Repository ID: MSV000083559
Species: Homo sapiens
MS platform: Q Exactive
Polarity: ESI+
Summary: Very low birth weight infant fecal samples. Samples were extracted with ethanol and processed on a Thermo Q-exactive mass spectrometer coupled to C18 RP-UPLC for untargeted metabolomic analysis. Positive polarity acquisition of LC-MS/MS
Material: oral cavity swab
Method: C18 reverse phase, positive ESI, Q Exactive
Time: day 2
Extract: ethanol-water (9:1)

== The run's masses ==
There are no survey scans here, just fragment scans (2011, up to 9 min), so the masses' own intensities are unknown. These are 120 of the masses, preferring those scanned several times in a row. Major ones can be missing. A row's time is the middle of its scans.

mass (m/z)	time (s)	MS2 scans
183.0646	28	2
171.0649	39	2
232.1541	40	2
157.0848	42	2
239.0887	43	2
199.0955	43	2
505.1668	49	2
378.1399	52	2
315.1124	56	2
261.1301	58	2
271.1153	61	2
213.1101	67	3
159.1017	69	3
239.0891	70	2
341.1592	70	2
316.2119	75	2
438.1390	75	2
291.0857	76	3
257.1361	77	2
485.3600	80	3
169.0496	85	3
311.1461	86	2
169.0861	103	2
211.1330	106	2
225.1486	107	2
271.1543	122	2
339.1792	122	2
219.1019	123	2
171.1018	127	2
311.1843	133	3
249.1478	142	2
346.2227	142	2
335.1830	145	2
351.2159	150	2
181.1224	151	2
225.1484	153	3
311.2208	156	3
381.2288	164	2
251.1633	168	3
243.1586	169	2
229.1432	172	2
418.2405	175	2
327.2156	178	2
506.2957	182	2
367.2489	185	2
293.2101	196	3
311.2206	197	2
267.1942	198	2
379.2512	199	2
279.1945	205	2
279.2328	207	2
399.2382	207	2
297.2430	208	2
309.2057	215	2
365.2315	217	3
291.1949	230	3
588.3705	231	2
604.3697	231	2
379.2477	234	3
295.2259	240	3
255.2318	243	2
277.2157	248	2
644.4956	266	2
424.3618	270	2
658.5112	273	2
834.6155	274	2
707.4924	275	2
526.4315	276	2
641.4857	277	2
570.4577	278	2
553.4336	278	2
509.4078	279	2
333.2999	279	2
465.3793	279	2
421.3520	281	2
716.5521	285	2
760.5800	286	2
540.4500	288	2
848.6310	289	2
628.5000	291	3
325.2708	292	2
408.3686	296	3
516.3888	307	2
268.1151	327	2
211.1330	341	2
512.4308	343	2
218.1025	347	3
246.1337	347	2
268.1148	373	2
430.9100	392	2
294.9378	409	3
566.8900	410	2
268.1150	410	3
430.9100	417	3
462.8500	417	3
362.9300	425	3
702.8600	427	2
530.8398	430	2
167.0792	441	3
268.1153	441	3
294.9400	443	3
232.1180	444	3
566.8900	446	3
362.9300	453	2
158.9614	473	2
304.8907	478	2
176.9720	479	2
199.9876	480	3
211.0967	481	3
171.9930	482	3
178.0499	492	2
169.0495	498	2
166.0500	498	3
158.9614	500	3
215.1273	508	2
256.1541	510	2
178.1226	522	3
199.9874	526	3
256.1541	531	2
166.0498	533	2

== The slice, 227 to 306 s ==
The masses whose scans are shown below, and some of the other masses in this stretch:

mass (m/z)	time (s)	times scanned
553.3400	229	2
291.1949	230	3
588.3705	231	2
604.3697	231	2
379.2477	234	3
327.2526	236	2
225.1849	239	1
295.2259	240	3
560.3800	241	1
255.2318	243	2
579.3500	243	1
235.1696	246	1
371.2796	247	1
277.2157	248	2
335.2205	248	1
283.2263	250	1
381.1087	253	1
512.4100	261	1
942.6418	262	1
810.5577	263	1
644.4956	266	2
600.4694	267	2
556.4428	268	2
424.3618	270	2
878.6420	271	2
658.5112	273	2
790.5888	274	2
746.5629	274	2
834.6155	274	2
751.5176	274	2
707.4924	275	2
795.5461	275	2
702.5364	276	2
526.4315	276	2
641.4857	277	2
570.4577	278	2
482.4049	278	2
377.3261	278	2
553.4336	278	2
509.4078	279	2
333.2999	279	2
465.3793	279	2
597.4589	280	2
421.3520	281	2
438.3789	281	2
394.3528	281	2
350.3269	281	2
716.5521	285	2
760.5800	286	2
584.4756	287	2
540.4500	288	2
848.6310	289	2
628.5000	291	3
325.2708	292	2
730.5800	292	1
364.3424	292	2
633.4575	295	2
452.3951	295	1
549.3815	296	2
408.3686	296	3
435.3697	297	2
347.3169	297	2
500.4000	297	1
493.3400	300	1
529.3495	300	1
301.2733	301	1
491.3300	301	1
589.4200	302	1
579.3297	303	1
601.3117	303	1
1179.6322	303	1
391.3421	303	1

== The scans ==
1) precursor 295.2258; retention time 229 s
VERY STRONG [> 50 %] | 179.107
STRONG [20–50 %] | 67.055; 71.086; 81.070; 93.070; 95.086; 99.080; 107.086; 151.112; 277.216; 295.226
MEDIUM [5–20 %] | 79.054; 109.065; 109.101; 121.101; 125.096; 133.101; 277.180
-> Ion formula C18H31O3+; adduct and structure open. Estimated probability 1.00.
Peaks: 295.226 = C18H31O3+ precursor | 277.216 = C18H29O2+ (H2O lost) | 179.107 = C11H15O2+ | 151.112 = C10H15O+ | 133.101 = C10H13+ | 109.101 = C8H13+ | 109.065 = C7H9O+ | 107.086 = C8H11+ | 99.080 = C6H11O+ | 95.086 = C7H11+ | 93.070 = C7H9+ | 81.070 = C6H9+ | 79.054 = C6H7+ | 71.086 = C5H11+ | 67.055 = C5H7+

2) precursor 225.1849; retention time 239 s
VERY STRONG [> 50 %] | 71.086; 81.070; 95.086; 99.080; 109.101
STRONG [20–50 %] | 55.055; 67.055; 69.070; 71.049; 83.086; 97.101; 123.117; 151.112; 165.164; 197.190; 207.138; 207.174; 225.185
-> Ion formula C14H25O2+; adduct and structure open. Estimated probability 0.99.
Peaks: 225.185 = C14H25O2+ precursor | 207.174 = C14H23O+ (H2O lost) | 197.190 = C13H25O+ (CO lost) | 165.164 = C12H21+ (C2H4O2 lost) | 151.112 = C10H15O+ (C4H10O lost) | 123.117 = C9H15+ | 109.101 = C8H13+ | 99.080 = C6H11O+ | 97.101 = C7H13+ | 95.086 = C7H11+ | 83.086 = C6H11+ | 81.070 = C6H9+ | 71.086 = C5H11+ | 71.049 = C4H7O+ | 69.070 = C5H9+ | 67.055 = C5H7+ | 55.055 = C4H7+

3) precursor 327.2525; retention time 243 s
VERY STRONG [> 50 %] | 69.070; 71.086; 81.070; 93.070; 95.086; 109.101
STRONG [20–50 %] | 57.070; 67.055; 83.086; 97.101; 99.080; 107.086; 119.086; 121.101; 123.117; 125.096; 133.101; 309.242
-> Ion formula C19H35O4+; adduct and structure open. Estimated probability 1.00.
Peaks: 309.242 = C19H33O3+ (H2O lost) | 133.101 = C10H13+ | 123.117 = C9H15+ | 119.086 = C9H11+ | 109.101 = C8H13+ | 107.086 = C8H11+ | 99.080 = C6H11O+ | 97.101 = C7H13+ | 95.086 = C7H11+ | 93.070 = C7H9+ | 83.086 = C6H11+ | 81.070 = C6H9+ | 71.086 = C5H11+ | 69.070 = C5H9+ | 67.055 = C5H7+ | 57.070 = C4H9+

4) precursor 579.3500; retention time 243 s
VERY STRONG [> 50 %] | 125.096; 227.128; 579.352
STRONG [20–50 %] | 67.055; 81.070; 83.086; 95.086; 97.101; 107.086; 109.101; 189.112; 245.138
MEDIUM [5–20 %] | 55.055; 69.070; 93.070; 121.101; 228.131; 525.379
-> Ion formula C30H52NaO9+; adduct and structure open. Another ion of the same compound would help confirm this. Estimated probability 0.91.
Peaks: 579.352 = C30H52NaO9+ precursor | 227.128 = C12H19O4+ | 189.112 = C9H17O4+ | 109.101 = C8H13+ | 107.086 = C8H11+ | 97.101 = C7H13+ | 95.086 = C7H11+ | 93.070 = C7H9+ | 83.086 = C6H11+ | 81.070 = C6H9+ | 69.070 = C5H9+ | 67.055 = C5H7+ | 55.055 = C4H7+

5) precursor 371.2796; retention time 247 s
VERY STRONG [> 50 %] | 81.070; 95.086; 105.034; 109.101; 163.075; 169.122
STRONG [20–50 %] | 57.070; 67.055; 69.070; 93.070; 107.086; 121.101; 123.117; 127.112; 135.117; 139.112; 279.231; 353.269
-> Ion C21H39O5+, likely [M+H]+ of C21H38O5; structure open. Estimated probability 0.81.
Peaks: 353.269 = C21H37O4+ (H2O lost) | 279.231 = C18H31O2+ (C3H8O3 lost) | 169.122 = C10H17O2+ | 163.075 = C10H11O2+ | 139.112 = C9H15O+ | 135.117 = C10H15+ | 127.112 = C8H15O+ | 123.117 = C9H15+ | 109.101 = C8H13+ | 107.086 = C8H11+ | 105.034 = C7H5O+ | 95.086 = C7H11+ | 93.070 = C7H9+ | 81.070 = C6H9+ | 69.070 = C5H9+ | 67.055 = C5H7+ | 57.070 = C4H9+

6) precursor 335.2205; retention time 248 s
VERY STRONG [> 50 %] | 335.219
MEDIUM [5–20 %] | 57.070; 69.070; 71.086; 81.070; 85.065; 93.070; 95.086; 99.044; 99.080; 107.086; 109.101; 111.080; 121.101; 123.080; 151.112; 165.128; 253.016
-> Ion formula C20H31O4+; adduct and structure open. Estimated probability 1.00.
Peaks: 335.219 = C20H31O4+ precursor | 165.128 = C11H17O+ | 151.112 = C10H15O+ | 111.080 = C7H11O+ | 109.101 = C8H13+ | 107.086 = C8H11+ | 99.080 = C6H11O+ | 99.044 = C5H7O2+ | 95.086 = C7H11+ | 93.070 = C7H9+ | 85.065 = C5H9O+ | 81.070 = C6H9+ | 71.086 = C5H11+ | 69.070 = C5H9+ | 57.070 = C4H9+

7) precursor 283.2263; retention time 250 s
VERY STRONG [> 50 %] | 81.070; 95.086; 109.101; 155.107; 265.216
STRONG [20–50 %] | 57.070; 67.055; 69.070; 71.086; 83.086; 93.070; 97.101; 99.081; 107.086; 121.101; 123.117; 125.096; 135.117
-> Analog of FA 18:3;O; mass difference -12.0000, -C. That gives C17H30O3 ([M+H]+). The scaffold is a hypothesis.
Peaks: 265.216 = C17H29O2+ (H2O lost) | 135.117 = C10H15+ | 123.117 = C9H15+ | 109.101 = C8H13+ | 107.086 = C8H11+ | 99.081 = C6H11O+ | 97.101 = C7H13+ | 95.086 = C7H11+ | 93.070 = C7H9+ | 83.086 = C6H11+ | 81.070 = C6H9+ | 71.086 = C5H11+ | 69.070 = C5H9+ | 67.055 = C5H7+ | 57.070 = C4H9+

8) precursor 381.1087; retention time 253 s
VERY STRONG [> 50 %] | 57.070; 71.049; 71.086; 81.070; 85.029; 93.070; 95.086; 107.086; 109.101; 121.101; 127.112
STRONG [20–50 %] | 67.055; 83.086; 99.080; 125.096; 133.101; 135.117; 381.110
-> Formula only (level 4): C20H22O5, [M+K]+.
Peaks: 381.110 = C20H22KO5+ precursor | 135.117 = C10H15+ | 133.101 = C10H13+ | 127.112 = C8H15O+ | 109.101 = C8H13+ | 107.086 = C8H11+ | 99.080 = C6H11O+ | 95.086 = C7H11+ | 93.070 = C7H9+ | 85.029 = C4H5O2+ | 83.086 = C6H11+ | 81.070 = C6H9+ | 71.086 = C5H11+ | 71.049 = C4H7O+ | 67.055 = C5H7+ | 57.070 = C4H9+

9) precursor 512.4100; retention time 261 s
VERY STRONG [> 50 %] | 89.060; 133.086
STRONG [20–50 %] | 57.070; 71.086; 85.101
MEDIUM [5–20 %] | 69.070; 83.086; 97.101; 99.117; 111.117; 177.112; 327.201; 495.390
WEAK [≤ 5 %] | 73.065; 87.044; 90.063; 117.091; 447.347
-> Best formula C33H50O3 as [M+NH4]+; not identified further.
Peaks: 117.091 = C6H13O2+ | 111.117 = C8H15+ | 99.117 = C7H15+ | 97.101 = C7H13+ | 87.044 = C4H7O2+ | 85.101 = C6H13+ | 83.086 = C6H11+ | 73.065 = C4H9O+ | 71.086 = C5H11+ | 69.070 = C5H9+ | 57.070 = C4H9+

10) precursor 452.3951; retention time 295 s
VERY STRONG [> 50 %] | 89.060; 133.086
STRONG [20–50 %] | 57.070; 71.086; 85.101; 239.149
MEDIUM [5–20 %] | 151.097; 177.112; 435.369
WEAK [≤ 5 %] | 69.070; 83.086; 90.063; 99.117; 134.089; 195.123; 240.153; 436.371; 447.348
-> [M+NH4]+ of C24H50O6; a weak lead is CCCCCCCCCCCCCCOCCOCCOCCOCCOCCO or something close to it. Estimated probability 0.55.
Peaks: 435.369 = C24H51O6+ (NH3 lost) | 239.149 = C10H23O6+ | 151.097 = C6H15O4+ | 85.101 = C6H13+ | 71.086 = C5H11+ | 57.070 = C4H9+

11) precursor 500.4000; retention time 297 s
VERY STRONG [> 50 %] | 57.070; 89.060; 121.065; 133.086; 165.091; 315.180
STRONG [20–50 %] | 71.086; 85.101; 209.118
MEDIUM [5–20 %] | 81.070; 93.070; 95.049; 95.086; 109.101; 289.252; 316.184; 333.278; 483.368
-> Small ions: 109.101 C8H13+, 95.086 C7H11+, 93.070 C7H9+, 89.060 C4H9O2+, 85.101 C6H13+, 81.070 C6H9+, 71.086 C5H11+, 57.070 C4H9+. Possible markers: 89.060 (polyethylene glycol unit). No formula scored well. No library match.

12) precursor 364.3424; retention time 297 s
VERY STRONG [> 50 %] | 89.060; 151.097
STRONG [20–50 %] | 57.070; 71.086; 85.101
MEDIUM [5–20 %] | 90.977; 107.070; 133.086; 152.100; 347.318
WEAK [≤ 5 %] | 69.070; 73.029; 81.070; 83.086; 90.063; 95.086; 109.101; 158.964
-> [M+NH4]+ of C20H42O4; a weak lead is 2-[2-(2-tetradecoxyethoxy)ethoxy]ethanol, CCCCCCCCCCCCCCOCCOCCOCCO or something close to it. Estimated probability 0.70. Class: Organooxygen compounds.
Peaks: 347.318 = C20H43O4+ (NH3 lost) | 151.097 = C6H15O4+ | 107.070 = C4H11O3+ | 95.086 = C7H11+ | 85.101 = C6H13+ | 71.086 = C5H11+ | 57.070 = C4H9+

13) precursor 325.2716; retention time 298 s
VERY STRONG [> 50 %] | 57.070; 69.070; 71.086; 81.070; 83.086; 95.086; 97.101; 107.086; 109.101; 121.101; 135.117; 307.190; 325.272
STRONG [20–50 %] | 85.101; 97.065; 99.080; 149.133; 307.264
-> Ion formula probably C20H37O3+. A better scan would help confirm this. Estimated probability 0.87.
Peaks: 325.272 = C20H37O3+ precursor | 307.264 = C20H35O2+ (H2O lost) | 149.133 = C11H17+ | 135.117 = C10H15+ | 109.101 = C8H13+ | 107.086 = C8H11+ | 99.080 = C6H11O+ | 97.101 = C7H13+ | 97.065 = C6H9O+ | 95.086 = C7H11+ | 85.101 = C6H13+ | 83.086 = C6H11+ | 81.070 = C6H9+ | 71.086 = C5H11+ | 69.070 = C5H9+ | 57.070 = C4H9+

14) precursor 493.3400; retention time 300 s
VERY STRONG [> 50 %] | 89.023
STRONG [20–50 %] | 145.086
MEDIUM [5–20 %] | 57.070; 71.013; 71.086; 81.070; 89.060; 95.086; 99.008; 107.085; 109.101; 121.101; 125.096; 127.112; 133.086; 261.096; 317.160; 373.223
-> Small ions: 109.101 C8H13+, 107.085 C8H11+, 99.008 C4H3O3+, 95.086 C7H11+, 89.060 C4H9O2+, 89.023 C3H5O3+, 81.070 C6H9+, 71.086 C5H11+, 71.013 C3H3O2+, 57.070 C4H9+. Candidate ion formulas, none certain: C26H45N4O5+ 0.14. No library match.

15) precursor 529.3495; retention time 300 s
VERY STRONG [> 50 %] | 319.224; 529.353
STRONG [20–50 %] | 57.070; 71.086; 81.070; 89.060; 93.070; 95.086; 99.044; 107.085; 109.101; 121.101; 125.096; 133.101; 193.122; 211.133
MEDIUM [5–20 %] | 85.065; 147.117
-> Ion C30H50NaO6+, likely [M+Na]+ of C30H50O6; structure open. Estimated probability 0.78.
Peaks: 529.353 = C30H50NaO6+ precursor | 319.224 = C18H32NaO3+ | 211.133 = C12H19O3+ | 193.122 = C12H17O2+ | 147.117 = C11H15+ | 133.101 = C10H13+ | 109.101 = C8H13+ | 107.085 = C8H11+ | 99.044 = C5H7O2+ | 95.086 = C7H11+ | 93.070 = C7H9+ | 85.065 = C5H9O+ | 81.070 = C6H9+ | 71.086 = C5H11+ | 57.070 = C4H9+

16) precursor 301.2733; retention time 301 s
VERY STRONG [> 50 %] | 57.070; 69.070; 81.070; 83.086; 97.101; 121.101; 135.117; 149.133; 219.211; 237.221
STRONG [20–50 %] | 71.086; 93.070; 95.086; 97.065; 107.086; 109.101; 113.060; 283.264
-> Level 3: related to the [M+H]+ ion of 16-hydroxypalmitic acid, O=C(O)CCCCCCCCCCCCCCCO, with +C2H4 (+28.0313 Da). Ion C18H37O3+, neutral C18H36O3. Likely change: C2H4 more (chain two carbons longer, or two methyls). The scaffold is a hypothesis.
Peaks: 283.264 = C18H35O2+ (H2O lost) | 237.221 = C16H29O+ | 219.211 = C16H27+ | 149.133 = C11H17+ | 135.117 = C10H15+ | 109.101 = C8H13+ | 107.086 = C8H11+ | 97.101 = C7H13+ | 97.065 = C6H9O+ | 95.086 = C7H11+ | 93.070 = C7H9+ | 83.086 = C6H11+ | 81.070 = C6H9+ | 71.086 = C5H11+ | 69.070 = C5H9+ | 57.070 = C4H9+

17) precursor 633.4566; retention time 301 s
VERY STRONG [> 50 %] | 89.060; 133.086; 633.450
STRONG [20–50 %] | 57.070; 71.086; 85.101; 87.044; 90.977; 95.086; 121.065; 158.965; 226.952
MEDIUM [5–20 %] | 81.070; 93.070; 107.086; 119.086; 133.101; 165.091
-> Ion C32H66NaO10+, likely [M+Na]+ of C32H66O10; structure open. Another ion of the same compound would help confirm this. Estimated probability 0.77.
Peaks: 633.450 = C32H66NaO10+ precursor | 165.091 = C10H13O2+ | 133.101 = C10H13+ | 133.086 = C6H13O3+ | 121.065 = C8H9O+ | 119.086 = C9H11+ | 107.086 = C8H11+ | 95.086 = C7H11+ | 93.070 = C7H9+ | 89.060 = C4H9O2+ | 87.044 = C4H7O2+ | 85.101 = C6H13+ | 81.070 = C6H9+ | 71.086 = C5H11+ | 57.070 = C4H9+

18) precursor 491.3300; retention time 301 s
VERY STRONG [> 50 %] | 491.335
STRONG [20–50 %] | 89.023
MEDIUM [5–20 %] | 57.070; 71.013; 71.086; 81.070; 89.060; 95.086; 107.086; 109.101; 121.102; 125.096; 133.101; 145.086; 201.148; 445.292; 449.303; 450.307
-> Ion formula probably C27H48NaO6+. Another ion of the same compound would help confirm this. Estimated probability 0.67.
Peaks: 491.335 = C27H48NaO6+ precursor | 445.292 = C25H42NaO5+ (C2H6O lost) | 201.148 = C11H21O3+ | 145.086 = C7H13O3+ | 133.101 = C10H13+ | 109.101 = C8H13+ | 107.086 = C8H11+ | 95.086 = C7H11+ | 89.023 = C3H5O3+ | 81.070 = C6H9+ | 71.086 = C5H11+ | 71.013 = C3H3O2+ | 57.070 = C4H9+

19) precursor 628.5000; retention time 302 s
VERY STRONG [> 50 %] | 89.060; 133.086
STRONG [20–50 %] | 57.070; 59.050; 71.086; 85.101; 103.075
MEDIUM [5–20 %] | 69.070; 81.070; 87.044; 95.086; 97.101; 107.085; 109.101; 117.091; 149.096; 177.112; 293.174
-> Appears at about the same time as scan 17, and together they fit one molecule, C32H66O10, as [M+Na]+ there and [M+NH4]+ here. So this ion is probably C32H70NO10+.
Peaks: 293.174 = C17H25O4+ | 177.112 = C8H17O4+ | 149.096 = C10H13O+ | 133.086 = C6H13O3+ | 117.091 = C6H13O2+ | 109.101 = C8H13+ | 107.085 = C8H11+ | 103.075 = C5H11O2+ | 97.101 = C7H13+ | 95.086 = C7H11+ | 89.060 = C4H9O2+ | 87.044 = C4H7O2+ | 85.101 = C6H13+ | 81.070 = C6H9+ | 71.086 = C5H11+ | 69.070 = C5H9+ | 59.050 = C3H7O+ | 57.070 = C4H9+

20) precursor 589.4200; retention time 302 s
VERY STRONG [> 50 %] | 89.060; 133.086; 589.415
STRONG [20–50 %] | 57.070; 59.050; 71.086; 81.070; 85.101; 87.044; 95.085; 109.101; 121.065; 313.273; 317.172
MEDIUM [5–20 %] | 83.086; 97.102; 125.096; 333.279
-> Small ions: 109.101 C8H13+, 97.102 C7H13+, 95.085 C7H11+, 89.060 C4H9O2+, 87.044 C4H7O2+, 85.101 C6H13+, 83.086 C6H11+, 81.070 C6H9+, 71.086 C5H11+, 59.050 C3H7O+, 57.070 C4H9+. Possible markers: 89.060 (polyethylene glycol unit). Candidate ion formulas, none certain: C32H62O7P+ 0.21. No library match.

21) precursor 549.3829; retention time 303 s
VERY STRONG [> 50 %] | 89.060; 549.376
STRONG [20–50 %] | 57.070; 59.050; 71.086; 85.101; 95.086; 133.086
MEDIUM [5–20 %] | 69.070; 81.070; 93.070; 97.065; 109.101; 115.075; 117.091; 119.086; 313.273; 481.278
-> Small ions: 119.086 C9H11+, 109.101 C8H13+, 95.086 C7H11+, 93.070 C7H9+, 89.060 C4H9O2+, 85.101 C6H13+, 81.070 C6H9+, 71.086 C5H11+, 69.070 C5H9+, 59.050 C3H7O+, 57.070 C4H9+. Possible markers: 89.060 (polyethylene glycol unit). Candidate ion formulas, none certain: C29H57O7S+ 0.11. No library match.

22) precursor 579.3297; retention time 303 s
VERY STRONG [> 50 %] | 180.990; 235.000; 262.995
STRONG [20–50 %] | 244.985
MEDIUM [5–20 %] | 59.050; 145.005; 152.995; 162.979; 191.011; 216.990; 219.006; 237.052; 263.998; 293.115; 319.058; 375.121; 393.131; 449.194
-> Ion formula probably C28H52O10P+. Estimated probability 0.67.
Peaks: 449.194 = C20H34O9P+ | 393.131 = C16H26O9P+ | 293.115 = C12H22O6P+ | 262.995 = C8H8O8P+ | 244.985 = C8H6O7P+ | 237.052 = C8H14O6P+ | 235.000 = C7H8O7P+ | 219.006 = C7H8O6P+ | 216.990 = C7H6O6P+ | 191.011 = C6H8O5P+ | 180.990 = C4H6O6P+ | 162.979 = C4H4O5P+ | 152.995 = C3H6O5P+ | 145.005 = C5H6O3P+ | 59.050 = C3H7O+

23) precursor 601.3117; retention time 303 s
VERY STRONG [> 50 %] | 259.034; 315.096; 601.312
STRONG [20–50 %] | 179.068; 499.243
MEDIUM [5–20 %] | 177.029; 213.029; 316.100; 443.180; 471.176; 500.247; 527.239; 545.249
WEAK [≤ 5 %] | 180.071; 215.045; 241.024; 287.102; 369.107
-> Ion C28H51NaO10P+, likely [M+Na]+ of C28H51O10P; structure open. Estimated probability 0.84.
Peaks: 601.312 = C28H51NaO10P+ precursor | 545.249 = C24H43NaO10P+ (C4H8 lost) | 527.239 = C24H41NaO9P+ (C4H10O lost) | 471.176 = C20H33NaO9P+ | 443.180 = C19H33NaO8P+ | 369.107 = C15H23NaO7P+ | 315.096 = C12H21NaO6P+ | 287.102 = C11H21NaO5P+ | 259.034 = C8H13NaO6P+ | 241.024 = C8H11NaO5P+ | 215.045 = C7H13NaO4P+ | 213.029 = C7H11NaO4P+ | 179.068 = C8H12NaO3+ | 177.029 = C4H11NaO4P+

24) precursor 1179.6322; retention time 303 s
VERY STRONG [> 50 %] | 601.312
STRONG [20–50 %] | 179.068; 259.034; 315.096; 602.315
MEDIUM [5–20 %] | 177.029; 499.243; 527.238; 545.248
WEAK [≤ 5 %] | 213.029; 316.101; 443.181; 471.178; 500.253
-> Comes out with scan 23, and together they fit one molecule, C28H51O10P, as [M+Na]+ there and [2M+Na]+ here. The ion is then C56H102NaO20P2+.

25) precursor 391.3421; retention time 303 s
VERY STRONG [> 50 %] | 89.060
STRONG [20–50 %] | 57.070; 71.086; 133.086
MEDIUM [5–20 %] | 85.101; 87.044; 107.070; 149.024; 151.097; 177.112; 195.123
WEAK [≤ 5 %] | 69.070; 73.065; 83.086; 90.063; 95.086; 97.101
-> [M+H]+ of C22H46O5; a weak lead is 2-[2-[2-(2-tetradecoxyethoxy)ethoxy]ethoxy]ethanol, CCCCCCCCCCCCCCOCCOCCOCCOCCO or something close to it. Estimated probability 0.65. Class: Organooxygen compounds.
Peaks: 195.123 = C8H19O5+ | 151.097 = C6H15O4+ | 107.070 = C4H11O3+ | 87.044 = C4H7O2+ | 85.101 = C6H13+ | 73.065 = C4H9O+ | 71.086 = C5H11+ | 57.070 = C4H9+

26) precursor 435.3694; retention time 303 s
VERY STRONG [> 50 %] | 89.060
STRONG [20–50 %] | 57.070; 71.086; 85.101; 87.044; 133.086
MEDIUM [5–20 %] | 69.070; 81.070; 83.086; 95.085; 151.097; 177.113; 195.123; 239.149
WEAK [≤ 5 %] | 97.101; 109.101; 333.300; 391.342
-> Elutes with scan 10, and the two masses fit one molecule, C24H50O6, as [M+NH4]+ there and [M+H]+ here. So this ion is probably C24H51O6+.
Peaks: 391.342 = C22H47O5+ (C2H4O lost) | 333.300 = C19H41O4+ | 239.149 = C10H23O6+ | 195.123 = C8H19O5+ | 151.097 = C6H15O4+ | 109.101 = C8H13+ | 97.101 = C7H13+ | 95.085 = C7H11+ | 87.044 = C4H7O2+ | 85.101 = C6H13+ | 83.086 = C6H11+ | 81.070 = C6H9+ | 71.086 = C5H11+ | 69.070 = C5H9+ | 57.070 = C4H9+
Ranked candidates for C24H50O6 [M+H]+: 43% CCCCCCCCCCCCCCOCCOCCOCCOCCOCCO | 57% something else

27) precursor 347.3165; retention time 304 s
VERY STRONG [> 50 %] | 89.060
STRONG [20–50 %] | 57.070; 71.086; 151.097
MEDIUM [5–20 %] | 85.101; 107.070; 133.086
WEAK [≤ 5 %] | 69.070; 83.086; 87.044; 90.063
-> Comes out with scan 12, and the two masses fit one molecule, C20H42O4, as [M+NH4]+ there and [M+H]+ here. The ion is then C20H43O4+.
Peaks: 151.097 = C6H15O4+ | 107.070 = C4H11O3+ | 85.101 = C6H13+ | 71.086 = C5H11+ | 57.070 = C4H9+
Ranked candidates for C20H42O4 [M+H]+: 43% 2-[2-(2-tetradecoxyethoxy)ethoxy]ethanol, CCCCCCCCCCCCCCOCCOCCOCCO | 57% something else

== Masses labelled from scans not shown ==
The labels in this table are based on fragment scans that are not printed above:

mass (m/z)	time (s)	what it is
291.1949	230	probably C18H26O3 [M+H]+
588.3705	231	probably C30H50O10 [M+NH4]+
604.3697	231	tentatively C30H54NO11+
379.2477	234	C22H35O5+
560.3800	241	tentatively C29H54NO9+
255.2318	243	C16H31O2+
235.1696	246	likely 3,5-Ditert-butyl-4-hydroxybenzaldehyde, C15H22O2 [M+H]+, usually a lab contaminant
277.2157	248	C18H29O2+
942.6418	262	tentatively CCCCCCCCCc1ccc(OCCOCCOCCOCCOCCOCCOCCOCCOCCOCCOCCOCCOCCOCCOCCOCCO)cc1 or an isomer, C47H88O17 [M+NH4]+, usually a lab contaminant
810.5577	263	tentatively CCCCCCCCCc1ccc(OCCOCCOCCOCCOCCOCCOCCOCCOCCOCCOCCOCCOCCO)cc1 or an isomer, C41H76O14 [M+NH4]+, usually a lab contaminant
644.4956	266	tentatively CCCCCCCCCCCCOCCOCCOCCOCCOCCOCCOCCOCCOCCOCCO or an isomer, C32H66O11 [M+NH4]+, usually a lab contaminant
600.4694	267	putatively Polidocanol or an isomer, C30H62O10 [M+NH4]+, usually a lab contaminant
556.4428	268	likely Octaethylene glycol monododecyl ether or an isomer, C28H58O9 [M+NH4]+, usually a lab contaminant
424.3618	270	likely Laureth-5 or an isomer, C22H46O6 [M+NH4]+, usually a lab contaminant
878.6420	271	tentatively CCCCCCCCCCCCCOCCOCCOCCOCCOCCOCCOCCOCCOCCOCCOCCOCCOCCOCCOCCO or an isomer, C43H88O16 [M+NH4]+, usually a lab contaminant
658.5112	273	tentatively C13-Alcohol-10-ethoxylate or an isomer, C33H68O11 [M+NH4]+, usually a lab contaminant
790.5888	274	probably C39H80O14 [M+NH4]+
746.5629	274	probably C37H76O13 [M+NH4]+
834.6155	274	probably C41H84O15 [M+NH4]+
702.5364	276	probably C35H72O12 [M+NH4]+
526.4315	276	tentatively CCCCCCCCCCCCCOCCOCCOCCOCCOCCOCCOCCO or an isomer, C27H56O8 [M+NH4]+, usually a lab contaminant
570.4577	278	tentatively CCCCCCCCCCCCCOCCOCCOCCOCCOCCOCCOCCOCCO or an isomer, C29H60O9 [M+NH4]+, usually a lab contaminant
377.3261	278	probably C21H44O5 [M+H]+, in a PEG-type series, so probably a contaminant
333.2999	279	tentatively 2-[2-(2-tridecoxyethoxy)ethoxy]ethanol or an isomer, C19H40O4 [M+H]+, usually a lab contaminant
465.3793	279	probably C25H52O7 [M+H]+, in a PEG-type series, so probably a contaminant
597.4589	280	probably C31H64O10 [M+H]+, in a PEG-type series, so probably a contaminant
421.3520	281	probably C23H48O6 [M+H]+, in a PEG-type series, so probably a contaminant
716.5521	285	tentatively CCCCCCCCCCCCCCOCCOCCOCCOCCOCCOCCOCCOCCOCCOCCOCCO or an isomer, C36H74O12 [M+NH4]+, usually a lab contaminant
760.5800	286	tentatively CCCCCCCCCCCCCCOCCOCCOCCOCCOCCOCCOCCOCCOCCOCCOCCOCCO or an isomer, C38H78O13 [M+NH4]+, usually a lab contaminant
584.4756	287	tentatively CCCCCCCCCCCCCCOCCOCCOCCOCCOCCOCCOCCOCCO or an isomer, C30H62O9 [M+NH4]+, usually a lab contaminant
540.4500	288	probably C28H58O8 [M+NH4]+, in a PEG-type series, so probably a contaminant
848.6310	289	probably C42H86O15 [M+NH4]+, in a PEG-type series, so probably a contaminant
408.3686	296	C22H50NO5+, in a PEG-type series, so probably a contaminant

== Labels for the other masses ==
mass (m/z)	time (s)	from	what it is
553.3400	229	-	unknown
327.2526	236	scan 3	C19H35O4+
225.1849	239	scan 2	C14H25O2+
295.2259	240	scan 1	C18H31O3+
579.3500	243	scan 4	probably C30H52NaO9+
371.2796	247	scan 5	probably C21H38O5 [M+H]+
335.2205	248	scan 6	C20H31O4+
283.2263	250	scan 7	probably C17H30O3 [M+H]+
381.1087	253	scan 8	probably C20H22O5 [M+K]+
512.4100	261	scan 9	probably C33H50O3 [M+NH4]+
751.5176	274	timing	probably [M+Na]+ of the molecule that gives 746.5629 (C37H76O13)
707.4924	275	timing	probably [M+Na]+ of the molecule that gives 702.5364 (C35H72O12)
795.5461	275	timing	probably [M+Na]+ of the molecule that gives 790.5888 (C39H80O14)
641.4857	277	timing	probably [M+H]+ of the molecule that gives 658.5112 (tentatively C13-Alcohol-10-ethoxylate or an isomer), usually a lab contaminant
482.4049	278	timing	probably [M+NH4]+ of the molecule that gives 465.3793 (C25H52O7), in a PEG-type series, so probably a contaminant
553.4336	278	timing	probably [M+H]+ of the molecule that gives 570.4577 (tentatively CCCCCCCCCCCCCOCCOCCOCCOCCOCCOCCOCCOCCO or an isomer), usually a lab contaminant
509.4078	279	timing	probably [M+H]+ of the molecule that gives 526.4315 (tentatively CCCCCCCCCCCCCOCCOCCOCCOCCOCCOCCOCCO or an isomer), usually a lab contaminant
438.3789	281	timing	probably [M+NH4]+ of the molecule that gives 421.3520 (C23H48O6), in a PEG-type series, so probably a contaminant
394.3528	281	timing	probably [M+NH4]+ of the molecule that gives 377.3261 (C21H44O5), in a PEG-type series, so probably a contaminant
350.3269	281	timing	probably [M+NH4]+ of the molecule that gives 333.2999 (tentatively 2-[2-(2-tridecoxyethoxy)ethoxy]ethanol or an isomer), usually a lab contaminant
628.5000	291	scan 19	probably C32H66O10 [M+NH4]+, in a PEG-type series, so probably a contaminant
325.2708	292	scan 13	tentatively C20H37O3+
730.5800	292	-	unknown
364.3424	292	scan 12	tentatively 2-[2-(2-tetradecoxyethoxy)ethoxy]ethanol or an isomer, C20H42O4 [M+NH4]+, usually a lab contaminant
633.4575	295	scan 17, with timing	probably [M+Na]+ of the molecule that gives 628.5000 (C32H66O10), in a PEG-type series, so probably a contaminant
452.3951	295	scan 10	tentatively CCCCCCCCCCCCCCOCCOCCOCCOCCOCCO or an isomer, C24H50O6 [M+NH4]+, usually a lab contaminant
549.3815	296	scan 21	unknown
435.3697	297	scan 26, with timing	probably [M+H]+ of the molecule that gives 452.3951 (tentatively CCCCCCCCCCCCCCOCCOCCOCCOCCOCCO or an isomer), usually a lab contaminant
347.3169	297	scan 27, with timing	probably [M+H]+ of the molecule that gives 364.3424 (tentatively 2-[2-(2-tetradecoxyethoxy)ethoxy]ethanol or an isomer), usually a lab contaminant
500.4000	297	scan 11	unknown
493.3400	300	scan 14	unknown
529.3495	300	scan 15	probably C30H50O6 [M+Na]+
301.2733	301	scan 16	probably C18H36O3 [M+H]+
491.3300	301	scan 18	tentatively C27H48NaO6+
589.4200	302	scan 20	unknown
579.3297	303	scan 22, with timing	probably [M+H]+ of the molecule that gives 601.3117 (C28H51O10P)
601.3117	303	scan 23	probably C28H51O10P [M+Na]+
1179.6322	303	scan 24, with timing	probably [2M+Na]+ of the molecule that gives 601.3117 (C28H51O10P)
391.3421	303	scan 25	tentatively 2-[2-[2-(2-tetradecoxyethoxy)ethoxy]ethoxy]ethanol or an isomer, C22H46O5 [M+H]+, usually a lab contaminant

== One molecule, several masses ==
- At 273 s, 2 masses probably come from one molecule, tentatively C13-Alcohol-10-ethoxylate or an isomer (C33H68O11), usually a lab contaminant: 658.5112 [M+NH4]+ and 641.4857 [M+H]+.
- At 274 s, 2 masses probably come from one molecule, C39H80O14: 790.5888 [M+NH4]+ and 795.5461 [M+Na]+.
- At 274 s, 2 masses probably come from one molecule, C37H76O13: 746.5629 [M+NH4]+ and 751.5176 [M+Na]+.
- At 276 s, 2 masses probably come from one molecule, C35H72O12: 702.5364 [M+NH4]+ and 707.4924 [M+Na]+.
- At 276 s, 2 masses probably come from one molecule, tentatively CCCCCCCCCCCCCOCCOCCOCCOCCOCCOCCOCCO or an isomer (C27H56O8), usually a lab contaminant: 526.4315 [M+NH4]+ and 509.4078 [M+H]+.
- At 278 s, 2 masses probably come from one molecule, tentatively CCCCCCCCCCCCCOCCOCCOCCOCCOCCOCCOCCOCCO or an isomer (C29H60O9), usually a lab contaminant: 570.4577 [M+NH4]+ and 553.4336 [M+H]+.
- At 278 s, 2 masses probably come from one molecule, C21H44O5, in a PEG-type series, so probably a contaminant: 377.3261 [M+H]+ and 394.3528 [M+NH4]+.
- At 279 s, 2 masses probably come from one molecule, tentatively 2-[2-(2-tridecoxyethoxy)ethoxy]ethanol or an isomer (C19H40O4), usually a lab contaminant: 333.2999 [M+H]+ and 350.3269 [M+NH4]+.
- At 279 s, 2 masses probably come from one molecule, C25H52O7, in a PEG-type series, so probably a contaminant: 465.3793 [M+H]+ and 482.4049 [M+NH4]+.
- At 281 s, 2 masses probably come from one molecule, C23H48O6, in a PEG-type series, so probably a contaminant: 421.3520 [M+H]+ and 438.3789 [M+NH4]+.
- At 291 s, 2 masses probably come from one molecule, C32H66O10, in a PEG-type series, so probably a contaminant: 628.5000 [M+NH4]+ and 633.4575 [M+Na]+.
- At 292 s, 2 masses probably come from one molecule, tentatively 2-[2-(2-tetradecoxyethoxy)ethoxy]ethanol or an isomer (C20H42O4), usually a lab contaminant: 364.3424 [M+NH4]+ and 347.3169 [M+H]+.
- At 295 s, 2 masses probably come from one molecule, tentatively CCCCCCCCCCCCCCOCCOCCOCCOCCOCCO or an isomer (C24H50O6), usually a lab contaminant: 452.3951 [M+NH4]+ and 435.3697 [M+H]+.
- At 303 s, 3 masses probably come from one molecule, C28H51O10P: 601.3117 [M+Na]+, 579.3297 [M+H]+ and 1179.6322 [2M+Na]+.